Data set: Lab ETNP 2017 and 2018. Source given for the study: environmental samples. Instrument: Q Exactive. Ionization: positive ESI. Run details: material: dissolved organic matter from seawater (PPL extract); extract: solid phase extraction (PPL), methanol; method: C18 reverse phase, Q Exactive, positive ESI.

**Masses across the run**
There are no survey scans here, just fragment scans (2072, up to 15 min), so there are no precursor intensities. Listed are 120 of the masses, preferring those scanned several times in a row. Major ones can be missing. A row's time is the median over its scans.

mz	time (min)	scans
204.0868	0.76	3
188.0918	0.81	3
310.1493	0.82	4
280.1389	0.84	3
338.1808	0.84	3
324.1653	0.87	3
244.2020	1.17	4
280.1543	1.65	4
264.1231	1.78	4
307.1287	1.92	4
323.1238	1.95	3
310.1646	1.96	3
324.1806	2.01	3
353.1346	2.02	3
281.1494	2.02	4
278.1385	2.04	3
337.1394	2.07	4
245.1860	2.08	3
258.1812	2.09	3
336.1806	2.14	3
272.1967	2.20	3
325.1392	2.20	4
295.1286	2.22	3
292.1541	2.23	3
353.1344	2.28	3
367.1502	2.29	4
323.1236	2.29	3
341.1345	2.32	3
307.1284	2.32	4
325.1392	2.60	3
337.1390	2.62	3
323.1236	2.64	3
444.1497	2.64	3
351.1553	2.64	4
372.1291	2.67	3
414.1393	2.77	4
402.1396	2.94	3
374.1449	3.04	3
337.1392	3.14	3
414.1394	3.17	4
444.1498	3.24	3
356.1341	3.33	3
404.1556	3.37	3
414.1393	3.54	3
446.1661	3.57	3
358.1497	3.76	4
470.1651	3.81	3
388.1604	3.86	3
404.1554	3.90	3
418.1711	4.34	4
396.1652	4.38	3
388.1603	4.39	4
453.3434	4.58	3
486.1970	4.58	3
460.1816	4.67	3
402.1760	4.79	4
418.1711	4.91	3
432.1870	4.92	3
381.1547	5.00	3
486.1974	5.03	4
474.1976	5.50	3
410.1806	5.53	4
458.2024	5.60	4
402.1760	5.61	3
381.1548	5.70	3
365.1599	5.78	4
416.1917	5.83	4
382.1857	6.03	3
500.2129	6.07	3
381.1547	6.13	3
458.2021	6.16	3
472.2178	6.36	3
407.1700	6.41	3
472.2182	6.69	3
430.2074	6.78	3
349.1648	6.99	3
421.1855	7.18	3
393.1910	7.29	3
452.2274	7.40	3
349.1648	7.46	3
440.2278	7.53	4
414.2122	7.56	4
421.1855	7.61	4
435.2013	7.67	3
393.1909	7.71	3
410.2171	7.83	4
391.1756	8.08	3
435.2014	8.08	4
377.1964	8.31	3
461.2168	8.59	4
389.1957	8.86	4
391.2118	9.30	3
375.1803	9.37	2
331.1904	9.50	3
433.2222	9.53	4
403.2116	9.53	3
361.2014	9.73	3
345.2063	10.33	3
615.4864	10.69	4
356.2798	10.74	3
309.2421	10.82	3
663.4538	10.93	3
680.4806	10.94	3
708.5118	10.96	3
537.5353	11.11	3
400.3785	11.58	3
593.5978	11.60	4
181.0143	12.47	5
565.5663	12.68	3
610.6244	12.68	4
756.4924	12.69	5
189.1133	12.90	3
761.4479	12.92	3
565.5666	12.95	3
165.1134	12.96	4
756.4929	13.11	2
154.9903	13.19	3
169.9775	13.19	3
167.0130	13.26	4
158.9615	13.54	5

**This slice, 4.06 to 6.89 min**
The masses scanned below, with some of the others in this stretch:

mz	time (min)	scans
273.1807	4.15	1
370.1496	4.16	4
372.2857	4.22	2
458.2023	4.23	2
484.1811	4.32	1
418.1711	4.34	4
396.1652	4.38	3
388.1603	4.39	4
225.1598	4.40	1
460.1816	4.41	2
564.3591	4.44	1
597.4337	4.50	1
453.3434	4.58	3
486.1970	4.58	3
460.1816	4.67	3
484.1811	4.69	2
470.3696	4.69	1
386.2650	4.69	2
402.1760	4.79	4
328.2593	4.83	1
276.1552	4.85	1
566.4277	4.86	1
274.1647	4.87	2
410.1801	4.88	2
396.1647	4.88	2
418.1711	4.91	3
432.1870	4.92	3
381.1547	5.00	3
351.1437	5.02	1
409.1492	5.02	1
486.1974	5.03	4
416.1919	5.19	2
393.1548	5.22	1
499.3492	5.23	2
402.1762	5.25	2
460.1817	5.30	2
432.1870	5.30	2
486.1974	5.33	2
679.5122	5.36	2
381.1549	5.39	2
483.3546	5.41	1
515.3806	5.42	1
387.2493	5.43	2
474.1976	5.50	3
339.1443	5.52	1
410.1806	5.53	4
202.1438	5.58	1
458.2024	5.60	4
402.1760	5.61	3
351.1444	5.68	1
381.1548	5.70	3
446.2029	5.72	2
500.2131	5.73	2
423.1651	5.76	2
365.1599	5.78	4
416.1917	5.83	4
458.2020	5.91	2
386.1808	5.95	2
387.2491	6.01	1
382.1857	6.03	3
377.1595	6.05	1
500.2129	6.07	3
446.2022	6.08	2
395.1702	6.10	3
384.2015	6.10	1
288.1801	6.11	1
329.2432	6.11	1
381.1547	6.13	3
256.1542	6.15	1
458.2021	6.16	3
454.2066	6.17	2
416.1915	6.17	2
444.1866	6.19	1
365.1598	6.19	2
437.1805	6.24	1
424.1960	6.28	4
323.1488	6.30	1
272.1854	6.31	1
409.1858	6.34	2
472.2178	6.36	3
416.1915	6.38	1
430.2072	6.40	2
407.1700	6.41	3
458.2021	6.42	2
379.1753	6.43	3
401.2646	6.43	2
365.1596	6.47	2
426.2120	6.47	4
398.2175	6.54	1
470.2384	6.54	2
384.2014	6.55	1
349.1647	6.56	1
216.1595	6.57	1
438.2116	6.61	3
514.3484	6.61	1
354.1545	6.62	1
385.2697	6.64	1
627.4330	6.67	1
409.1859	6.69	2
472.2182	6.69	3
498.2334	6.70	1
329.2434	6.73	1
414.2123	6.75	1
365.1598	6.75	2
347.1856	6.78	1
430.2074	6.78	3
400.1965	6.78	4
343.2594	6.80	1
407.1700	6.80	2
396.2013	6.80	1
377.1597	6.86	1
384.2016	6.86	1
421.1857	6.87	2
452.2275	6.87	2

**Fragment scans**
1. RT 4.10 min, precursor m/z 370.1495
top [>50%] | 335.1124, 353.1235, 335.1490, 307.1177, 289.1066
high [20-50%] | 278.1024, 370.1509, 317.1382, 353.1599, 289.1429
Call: The ion is C17H24NO8+. (p = 0.99)

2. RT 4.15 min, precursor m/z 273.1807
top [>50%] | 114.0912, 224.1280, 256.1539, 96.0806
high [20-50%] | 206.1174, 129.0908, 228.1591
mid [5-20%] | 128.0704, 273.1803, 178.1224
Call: Ion C13H25N2O4+, likely [M+H]+ of C13H24N2O4; structure open. (p = 0.97). Likely class: Fatty Acyls.
Possible structures for C13H24N2O4 [M+H]+ (probability): COC(=O)CCCCCNC(=O)CCCCC(N)=O (in silico) (19%) | none of these (81%)

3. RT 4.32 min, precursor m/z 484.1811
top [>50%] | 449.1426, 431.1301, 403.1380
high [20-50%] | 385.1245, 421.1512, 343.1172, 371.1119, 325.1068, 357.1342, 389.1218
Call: The ion is C22H30NO11+. (p = 0.91)

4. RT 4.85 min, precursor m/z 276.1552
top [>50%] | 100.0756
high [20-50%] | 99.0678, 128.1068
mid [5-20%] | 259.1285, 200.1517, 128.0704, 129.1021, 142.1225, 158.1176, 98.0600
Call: Ion C11H22N3O5+, likely [M+H]+ of C11H21N3O5; structure open. (p = 0.93)

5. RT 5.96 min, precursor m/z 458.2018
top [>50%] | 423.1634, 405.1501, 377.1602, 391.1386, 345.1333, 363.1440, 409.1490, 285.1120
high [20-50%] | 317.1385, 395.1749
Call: Assigned ions: 423.1634 C21H27O9+, 377.1602 C20H25O7+. Ion C21H32NO10+, likely [M+NH4]+ of C21H28O10; structure open. (p = 0.96)

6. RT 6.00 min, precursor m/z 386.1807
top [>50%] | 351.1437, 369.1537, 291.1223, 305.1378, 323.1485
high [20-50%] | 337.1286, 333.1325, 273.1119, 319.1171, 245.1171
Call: Assigned ions: 369.1537 C18H25O8+, 351.1437 C18H23O7+, 337.1286 C17H21O7+, 323.1485 C17H23O6+, 305.1378 C17H21O5+, 291.1223 C16H19O5+. Ion C18H28NO8+, likely [M+NH4]+ of C18H24O8; structure open. (p = 0.99)

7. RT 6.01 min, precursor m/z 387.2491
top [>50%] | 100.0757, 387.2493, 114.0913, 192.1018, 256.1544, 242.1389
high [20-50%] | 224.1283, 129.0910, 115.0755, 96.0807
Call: Ion C19H35N2O6+, likely [M+H]+ of C19H34N2O6; structure open. (p = 0.97)

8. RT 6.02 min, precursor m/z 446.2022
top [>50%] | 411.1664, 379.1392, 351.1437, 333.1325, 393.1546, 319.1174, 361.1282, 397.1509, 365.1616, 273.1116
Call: Ion C20H32NO10+, likely [M+NH4]+ of C20H28O10; structure open. (p = 0.90)

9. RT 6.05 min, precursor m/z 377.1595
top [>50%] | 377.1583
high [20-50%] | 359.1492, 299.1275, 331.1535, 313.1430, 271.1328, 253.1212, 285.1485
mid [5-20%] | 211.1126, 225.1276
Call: The ion is C20H25O7+. (p = 1.00)

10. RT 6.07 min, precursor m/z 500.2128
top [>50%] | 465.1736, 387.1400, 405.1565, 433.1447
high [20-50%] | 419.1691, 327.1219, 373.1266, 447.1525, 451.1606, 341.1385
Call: Assigned ions: 465.1736 C23H29O10+, 451.1606 C22H27O10+, 419.1691 C22H27O8+, 405.1565 C21H25O8+, 373.1266 C20H21O7+, 341.1385 C20H21O5+. Ion C23H34NO11+, likely [M+NH4]+ of C23H30O11; structure open. (p = 0.95)

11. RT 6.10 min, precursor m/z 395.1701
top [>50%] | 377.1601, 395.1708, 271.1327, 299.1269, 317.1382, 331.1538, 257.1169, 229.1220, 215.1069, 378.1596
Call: Assigned product ions: 377.1601 C20H25O7+, 331.1538 C19H23O5+, 317.1382 C18H21O5+, 299.1269 C18H19O4+, 271.1327 C17H19O3+, 257.1169 C16H17O3+. The ion is C20H27O8+. (p = 1.00)

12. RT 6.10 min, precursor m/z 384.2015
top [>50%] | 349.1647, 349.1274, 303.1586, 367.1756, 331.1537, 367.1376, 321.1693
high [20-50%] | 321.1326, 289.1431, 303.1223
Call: Fragment formulas: 349.1647 C19H25O6+, 303.1586 C18H23O4+. Ion C19H30NO7+, likely [M+NH4]+ of C19H26O7; structure open. (p = 0.99)

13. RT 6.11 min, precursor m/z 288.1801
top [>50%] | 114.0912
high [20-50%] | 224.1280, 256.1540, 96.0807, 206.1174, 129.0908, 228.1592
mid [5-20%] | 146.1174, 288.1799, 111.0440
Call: Ion C14H26NO5+, likely [M+H]+ of C14H25NO5; structure open. (p = 1.00). Likely class: Fatty Acyls.
Possible structures for C14H25NO5 [M+H]+ (probability): COC(=O)CCCCCNC(=O)CCCCCC(=O)O (in silico) (10%) | COC(=O)CCCCCNC(=O)CCCCC(=O)OC (in silico) (5%) | none of these (85%)

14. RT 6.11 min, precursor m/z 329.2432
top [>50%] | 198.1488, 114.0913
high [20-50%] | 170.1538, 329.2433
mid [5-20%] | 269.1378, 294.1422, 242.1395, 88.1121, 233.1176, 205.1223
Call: Tentative composition C17H33N2O4+. (p = 0.64)

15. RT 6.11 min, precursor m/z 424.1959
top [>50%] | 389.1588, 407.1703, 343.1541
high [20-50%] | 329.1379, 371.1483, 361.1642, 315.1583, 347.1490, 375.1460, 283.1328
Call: Ion C21H30NO8+, likely [M+NH4]+ of C21H26O8; structure open. (p = 0.94)

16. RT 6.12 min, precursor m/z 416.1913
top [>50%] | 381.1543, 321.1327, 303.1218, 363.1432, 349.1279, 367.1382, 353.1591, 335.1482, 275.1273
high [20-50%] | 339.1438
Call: Assigned product ions: 381.1543 C19H25O8+, 363.1432 C19H23O7+, 321.1327 C17H21O6+, 303.1218 C17H19O5+. Ion C19H30NO9+, likely [M+NH4]+ of C19H26O9; structure open. (p = 0.96)

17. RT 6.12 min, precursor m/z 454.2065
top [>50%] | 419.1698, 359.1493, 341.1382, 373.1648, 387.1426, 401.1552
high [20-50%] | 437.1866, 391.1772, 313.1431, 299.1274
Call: Ion C22H32NO9+, likely [M+NH4]+ of C22H28O9; structure open. (p = 0.97)

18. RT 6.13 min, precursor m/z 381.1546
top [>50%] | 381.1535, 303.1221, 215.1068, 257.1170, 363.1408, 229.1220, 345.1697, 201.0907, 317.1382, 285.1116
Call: Comes out with scan 16, and the two masses fit one molecule, C19H26O9, as [M+NH4]+ there and [M+H-H2O]+ here. That would make the ion C19H25O8+.

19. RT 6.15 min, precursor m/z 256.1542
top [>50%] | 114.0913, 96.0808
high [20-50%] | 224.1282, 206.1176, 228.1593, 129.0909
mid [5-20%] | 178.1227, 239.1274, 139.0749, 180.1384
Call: The ion is C13H22NO4+. (p = 1.00) Likely class: Fatty Acyls.

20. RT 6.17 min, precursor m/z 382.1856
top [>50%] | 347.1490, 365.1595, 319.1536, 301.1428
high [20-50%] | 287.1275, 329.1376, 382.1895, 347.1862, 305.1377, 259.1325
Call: Ion C19H28NO7+, likely [M+NH4]+ of C19H24O7; structure open. (p = 0.96)

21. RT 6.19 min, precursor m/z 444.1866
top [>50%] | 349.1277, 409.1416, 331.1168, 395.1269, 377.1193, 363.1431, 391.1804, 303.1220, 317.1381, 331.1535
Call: Ion C20H30NO10+, likely [M+NH4]+ of C20H26O10; structure open. (p = 0.97)

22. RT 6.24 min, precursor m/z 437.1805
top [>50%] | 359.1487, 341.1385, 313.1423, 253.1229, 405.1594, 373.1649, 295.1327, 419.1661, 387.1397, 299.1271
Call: Ion C22H29O9+, likely [M+H]+ of C22H28O9; structure open. (p = 0.92)

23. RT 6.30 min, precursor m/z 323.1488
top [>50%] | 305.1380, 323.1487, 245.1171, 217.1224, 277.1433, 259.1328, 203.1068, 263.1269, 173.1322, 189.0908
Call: The ion is C17H23O6+. (p = 1.00)

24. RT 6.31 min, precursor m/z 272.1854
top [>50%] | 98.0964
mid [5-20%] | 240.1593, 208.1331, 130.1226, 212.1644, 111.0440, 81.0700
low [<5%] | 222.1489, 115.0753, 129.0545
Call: Assigned product ions: 240.1593 C13H22NO3+, 98.0964 C6H12N+. Ion C14H26NO4+, likely [M+H]+ of C14H25NO4; structure open. (p = 0.86) Likely class: Fatty Acyls.

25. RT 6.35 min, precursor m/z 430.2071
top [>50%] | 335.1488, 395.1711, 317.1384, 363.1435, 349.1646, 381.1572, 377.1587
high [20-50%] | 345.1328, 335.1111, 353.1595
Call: Ion C20H32NO9+, likely [M+NH4]+ of C20H28O9; structure open. (p = 0.98)

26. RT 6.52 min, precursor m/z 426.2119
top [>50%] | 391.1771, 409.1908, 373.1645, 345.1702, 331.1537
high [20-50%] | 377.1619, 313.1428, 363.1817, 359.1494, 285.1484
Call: Ion C21H32NO8+, likely [M+NH4]+ of C21H28O8; structure open. (p = 0.96)

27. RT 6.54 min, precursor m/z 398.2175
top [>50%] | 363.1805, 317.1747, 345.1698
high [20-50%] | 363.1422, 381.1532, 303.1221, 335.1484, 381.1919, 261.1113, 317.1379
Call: Ion C20H32NO7+, likely [M+NH4]+ of C20H28O7; structure open. (p = 0.98)

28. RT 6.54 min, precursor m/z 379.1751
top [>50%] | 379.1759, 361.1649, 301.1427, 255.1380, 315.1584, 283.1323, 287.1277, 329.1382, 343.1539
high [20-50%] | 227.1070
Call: The ion is C20H27O7+. (p = 1.00)

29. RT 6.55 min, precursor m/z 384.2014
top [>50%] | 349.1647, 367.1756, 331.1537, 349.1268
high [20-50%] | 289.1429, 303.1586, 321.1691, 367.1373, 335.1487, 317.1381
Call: Fragments: 367.1756 C19H27O7+, 349.1647 C19H25O6+, 331.1537 C19H23O5+, 321.1691 C18H25O5+, 303.1586 C18H23O4+, 289.1429 C17H21O4+. Ion C19H30NO7+, likely [M+NH4]+ of C19H26O7; structure open. (p = 0.97)

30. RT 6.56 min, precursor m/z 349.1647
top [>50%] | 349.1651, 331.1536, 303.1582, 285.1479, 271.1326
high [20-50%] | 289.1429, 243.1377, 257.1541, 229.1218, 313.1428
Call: Elutes with scan 29, and together they fit one molecule, C19H26O7, as [M+NH4]+ there and [M+H-H2O]+ here. The ion is then C19H25O6+.

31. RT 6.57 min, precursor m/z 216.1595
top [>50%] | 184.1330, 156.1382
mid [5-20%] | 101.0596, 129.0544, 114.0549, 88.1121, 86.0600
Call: Ion C11H22NO3+, likely [M+H]+ of C11H21NO3; structure open. (p = 1.00) Likely class: Fatty Acyls.

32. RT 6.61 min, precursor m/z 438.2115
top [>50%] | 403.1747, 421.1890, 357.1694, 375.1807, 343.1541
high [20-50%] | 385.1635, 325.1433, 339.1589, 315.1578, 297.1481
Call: Assigned ions: 403.1747 C22H27O7+, 375.1807 C21H27O6+, 357.1694 C21H25O5+. Ion C22H32NO8+, likely [M+NH4]+ of C22H28O8; structure open. (p = 0.94)

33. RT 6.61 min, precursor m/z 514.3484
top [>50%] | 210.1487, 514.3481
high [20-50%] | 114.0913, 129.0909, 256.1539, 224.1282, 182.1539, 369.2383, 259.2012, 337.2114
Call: Ion C26H48N3O7+, likely [M+H]+ of C26H47N3O7; structure open. (p = 1.00). Likely class: Fatty Acyls.
Possible structures for C26H47N3O7 [M+H]+ (probability): COC(=O)CCCCCNC(=O)CCCCCNC(=O)CCCCCNC(=O)CCCCC(=O)OC (46%) | none of these (54%)

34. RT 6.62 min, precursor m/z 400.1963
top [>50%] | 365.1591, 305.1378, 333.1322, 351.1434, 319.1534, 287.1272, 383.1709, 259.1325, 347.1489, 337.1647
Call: Assigned product ions: 365.1591 C19H25O7+, 351.1434 C18H23O7+, 333.1322 C18H21O6+, 319.1534 C18H23O5+, 305.1378 C17H21O5+, 287.1272 C17H19O4+. Ion C19H30NO8+, likely [M+NH4]+ of C19H26O8; structure open. (p = 0.98)

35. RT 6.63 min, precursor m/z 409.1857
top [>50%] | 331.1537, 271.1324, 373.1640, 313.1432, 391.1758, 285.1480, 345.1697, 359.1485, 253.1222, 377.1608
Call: The ion is C21H29O8+. (p = 1.00)

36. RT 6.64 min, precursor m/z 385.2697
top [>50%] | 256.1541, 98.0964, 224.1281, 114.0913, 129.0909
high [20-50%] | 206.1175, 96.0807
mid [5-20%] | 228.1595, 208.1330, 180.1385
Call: Assigned product ions: 256.1541 C13H22NO4+, 224.1281 C12H18NO3+, 98.0964 C6H12N+. The ion is C20H37N2O5+. (p = 0.91)

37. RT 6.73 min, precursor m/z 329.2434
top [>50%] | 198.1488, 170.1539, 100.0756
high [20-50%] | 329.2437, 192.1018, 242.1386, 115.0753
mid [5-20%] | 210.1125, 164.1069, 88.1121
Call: Fragment formulas: 198.1488 C11H20NO2+, 170.1539 C10H20NO+, 100.0756 C5H10NO+. Ion C17H33N2O4+, likely [M+H]+ of C17H32N2O4; structure open. (p = 0.97)

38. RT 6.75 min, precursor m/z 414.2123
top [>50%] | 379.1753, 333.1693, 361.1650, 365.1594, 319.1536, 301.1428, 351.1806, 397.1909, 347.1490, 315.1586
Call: The ion is C20H32NO8+. (p = 1.00)

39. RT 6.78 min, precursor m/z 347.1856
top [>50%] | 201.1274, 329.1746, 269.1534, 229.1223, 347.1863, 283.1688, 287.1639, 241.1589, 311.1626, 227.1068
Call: The ion is C20H27O5+. (p = 1.00)

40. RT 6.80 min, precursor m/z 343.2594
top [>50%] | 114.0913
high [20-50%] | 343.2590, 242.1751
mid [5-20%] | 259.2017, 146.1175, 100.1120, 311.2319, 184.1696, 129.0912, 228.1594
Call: Ion C18H35N2O4+, likely [M+H]+ of C18H34N2O4; structure open. (p = 0.95) Likely class: Fatty Acyls.

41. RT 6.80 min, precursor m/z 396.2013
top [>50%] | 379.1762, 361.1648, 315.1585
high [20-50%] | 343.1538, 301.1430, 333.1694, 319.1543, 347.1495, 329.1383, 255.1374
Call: Ion C20H30NO7+, likely [M+NH4]+ of C20H26O7; structure open. (p = 0.96)

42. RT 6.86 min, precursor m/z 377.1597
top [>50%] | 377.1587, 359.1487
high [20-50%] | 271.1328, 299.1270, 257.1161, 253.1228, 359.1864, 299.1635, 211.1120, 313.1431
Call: Peaks explained: 359.1487 C20H23O6+, 299.1270 C18H19O4+, 271.1328 C17H19O3+. The ion is C20H25O7+. Possibly formed in the source. (p = 1.00)

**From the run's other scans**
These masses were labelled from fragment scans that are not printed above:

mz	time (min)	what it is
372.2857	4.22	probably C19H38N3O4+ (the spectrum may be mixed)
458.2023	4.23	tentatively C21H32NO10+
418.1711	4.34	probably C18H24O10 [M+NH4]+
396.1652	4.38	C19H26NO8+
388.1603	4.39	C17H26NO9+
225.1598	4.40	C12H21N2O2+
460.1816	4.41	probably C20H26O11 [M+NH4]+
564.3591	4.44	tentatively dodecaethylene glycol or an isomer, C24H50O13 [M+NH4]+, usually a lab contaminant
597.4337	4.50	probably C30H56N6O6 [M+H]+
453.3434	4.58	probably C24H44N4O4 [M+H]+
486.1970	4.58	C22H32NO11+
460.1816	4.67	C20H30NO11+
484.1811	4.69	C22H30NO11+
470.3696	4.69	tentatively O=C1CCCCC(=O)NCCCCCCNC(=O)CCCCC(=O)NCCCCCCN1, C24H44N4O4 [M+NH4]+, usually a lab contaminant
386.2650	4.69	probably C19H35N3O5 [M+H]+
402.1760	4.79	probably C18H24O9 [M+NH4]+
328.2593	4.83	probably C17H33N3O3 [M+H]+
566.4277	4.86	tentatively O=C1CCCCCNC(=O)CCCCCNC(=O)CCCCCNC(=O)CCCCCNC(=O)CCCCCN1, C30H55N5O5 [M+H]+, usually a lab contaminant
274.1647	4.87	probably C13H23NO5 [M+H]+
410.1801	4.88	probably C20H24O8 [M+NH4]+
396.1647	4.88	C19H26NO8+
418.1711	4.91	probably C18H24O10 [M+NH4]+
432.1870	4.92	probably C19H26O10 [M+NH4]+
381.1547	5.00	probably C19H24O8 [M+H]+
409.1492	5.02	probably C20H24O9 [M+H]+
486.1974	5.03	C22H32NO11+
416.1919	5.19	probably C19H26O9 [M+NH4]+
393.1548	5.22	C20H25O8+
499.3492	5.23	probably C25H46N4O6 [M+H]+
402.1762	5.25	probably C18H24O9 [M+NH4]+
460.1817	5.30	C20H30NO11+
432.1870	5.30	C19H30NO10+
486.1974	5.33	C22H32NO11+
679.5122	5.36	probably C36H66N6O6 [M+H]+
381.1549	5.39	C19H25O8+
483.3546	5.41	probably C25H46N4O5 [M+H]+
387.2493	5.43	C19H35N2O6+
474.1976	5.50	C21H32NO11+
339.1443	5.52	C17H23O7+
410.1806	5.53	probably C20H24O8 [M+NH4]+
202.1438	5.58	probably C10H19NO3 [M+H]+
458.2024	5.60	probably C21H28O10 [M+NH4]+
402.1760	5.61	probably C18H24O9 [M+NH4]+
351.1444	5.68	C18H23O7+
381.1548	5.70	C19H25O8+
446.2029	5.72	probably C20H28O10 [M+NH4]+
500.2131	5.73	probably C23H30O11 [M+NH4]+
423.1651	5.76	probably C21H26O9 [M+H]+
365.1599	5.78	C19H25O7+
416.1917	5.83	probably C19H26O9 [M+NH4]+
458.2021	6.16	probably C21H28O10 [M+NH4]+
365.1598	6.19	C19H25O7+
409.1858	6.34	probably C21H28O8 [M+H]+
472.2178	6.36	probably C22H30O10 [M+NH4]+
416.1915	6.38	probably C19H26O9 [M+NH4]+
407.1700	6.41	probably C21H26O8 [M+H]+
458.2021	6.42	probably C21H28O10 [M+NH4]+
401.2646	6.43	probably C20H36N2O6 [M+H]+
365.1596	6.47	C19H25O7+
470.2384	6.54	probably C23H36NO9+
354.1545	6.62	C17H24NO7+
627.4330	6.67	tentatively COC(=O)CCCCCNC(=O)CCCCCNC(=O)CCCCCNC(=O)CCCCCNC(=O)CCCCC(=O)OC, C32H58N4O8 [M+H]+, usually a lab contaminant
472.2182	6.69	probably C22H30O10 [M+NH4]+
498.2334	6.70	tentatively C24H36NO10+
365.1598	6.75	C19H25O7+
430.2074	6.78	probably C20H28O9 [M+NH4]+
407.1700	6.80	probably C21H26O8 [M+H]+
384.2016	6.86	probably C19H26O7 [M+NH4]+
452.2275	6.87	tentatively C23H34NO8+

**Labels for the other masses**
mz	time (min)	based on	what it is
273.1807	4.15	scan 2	probably C13H24N2O4 [M+H]+
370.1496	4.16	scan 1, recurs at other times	C17H24NO8+ (perhaps background, or a peak's tail)
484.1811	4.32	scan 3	C22H30NO11+
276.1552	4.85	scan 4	probably C11H21N3O5 [M+H]+
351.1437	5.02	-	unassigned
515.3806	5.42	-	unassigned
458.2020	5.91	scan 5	probably C21H28O10 [M+NH4]+
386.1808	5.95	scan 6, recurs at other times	probably C18H24O8 [M+NH4]+ (perhaps background, or a peak's tail)
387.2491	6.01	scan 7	probably C19H34N2O6 [M+H]+
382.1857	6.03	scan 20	probably C19H24O7 [M+NH4]+
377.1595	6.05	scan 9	C20H25O7+
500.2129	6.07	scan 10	probably C23H30O11 [M+NH4]+
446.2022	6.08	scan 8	probably C20H28O10 [M+NH4]+
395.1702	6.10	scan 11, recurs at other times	C20H27O8+ (perhaps background, or a peak's tail)
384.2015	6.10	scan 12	probably C19H26O7 [M+NH4]+
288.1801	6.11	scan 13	probably C14H25NO5 [M+H]+
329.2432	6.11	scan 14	tentatively C17H33N2O4+
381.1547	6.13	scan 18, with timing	probably [M+H-H2O]+ of the molecule that gives 416.1915 (C19H26O9)
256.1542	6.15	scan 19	C13H22NO4+
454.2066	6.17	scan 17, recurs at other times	probably C22H28O9 [M+NH4]+ (perhaps background, or a peak's tail)
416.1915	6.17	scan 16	probably C19H26O9 [M+NH4]+
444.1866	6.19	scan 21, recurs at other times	probably C20H26O10 [M+NH4]+ (perhaps background, or a peak's tail)
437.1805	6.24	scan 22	probably C22H28O9 [M+H]+
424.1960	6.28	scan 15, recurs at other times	probably C21H26O8 [M+NH4]+ (perhaps background, or a peak's tail)
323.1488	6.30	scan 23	C17H23O6+
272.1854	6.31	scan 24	probably C14H25NO4 [M+H]+
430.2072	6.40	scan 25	probably C20H28O9 [M+NH4]+
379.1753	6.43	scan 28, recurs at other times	C20H27O7+ (perhaps background, or a peak's tail)
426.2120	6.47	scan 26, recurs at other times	probably C21H28O8 [M+NH4]+ (perhaps background, or a peak's tail)
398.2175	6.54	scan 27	probably C20H28O7 [M+NH4]+
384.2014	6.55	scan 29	probably C19H26O7 [M+NH4]+
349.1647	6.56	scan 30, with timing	probably [M+H-H2O]+ of the molecule that gives 384.2014 (C19H26O7)
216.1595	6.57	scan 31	probably C11H21NO3 [M+H]+
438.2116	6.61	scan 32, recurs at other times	probably C22H28O8 [M+NH4]+ (perhaps background, or a peak's tail)
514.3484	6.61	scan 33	probably C26H47N3O7 [M+H]+
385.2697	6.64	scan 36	C20H37N2O5+
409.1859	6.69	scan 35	C21H29O8+
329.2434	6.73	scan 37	probably C17H32N2O4 [M+H]+
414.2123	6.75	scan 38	C20H32NO8+
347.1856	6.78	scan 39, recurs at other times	C20H27O5+ (perhaps background, or a peak's tail)
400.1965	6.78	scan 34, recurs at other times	probably C19H26O8 [M+NH4]+ (perhaps background, or a peak's tail)
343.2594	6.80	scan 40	probably C18H34N2O4 [M+H]+
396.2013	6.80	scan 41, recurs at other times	probably C20H26O7 [M+NH4]+ (perhaps background, or a peak's tail)
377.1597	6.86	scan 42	C20H25O7+
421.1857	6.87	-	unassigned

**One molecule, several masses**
- At 6.17 min, 2 masses probably come from one molecule, C19H26O9: 416.1915 [M+NH4]+ and 381.1547 [M+H-H2O]+.
- At 6.55 min, 2 masses probably come from one molecule, C19H26O7: 384.2014 [M+NH4]+ and 349.1647 [M+H-H2O]+.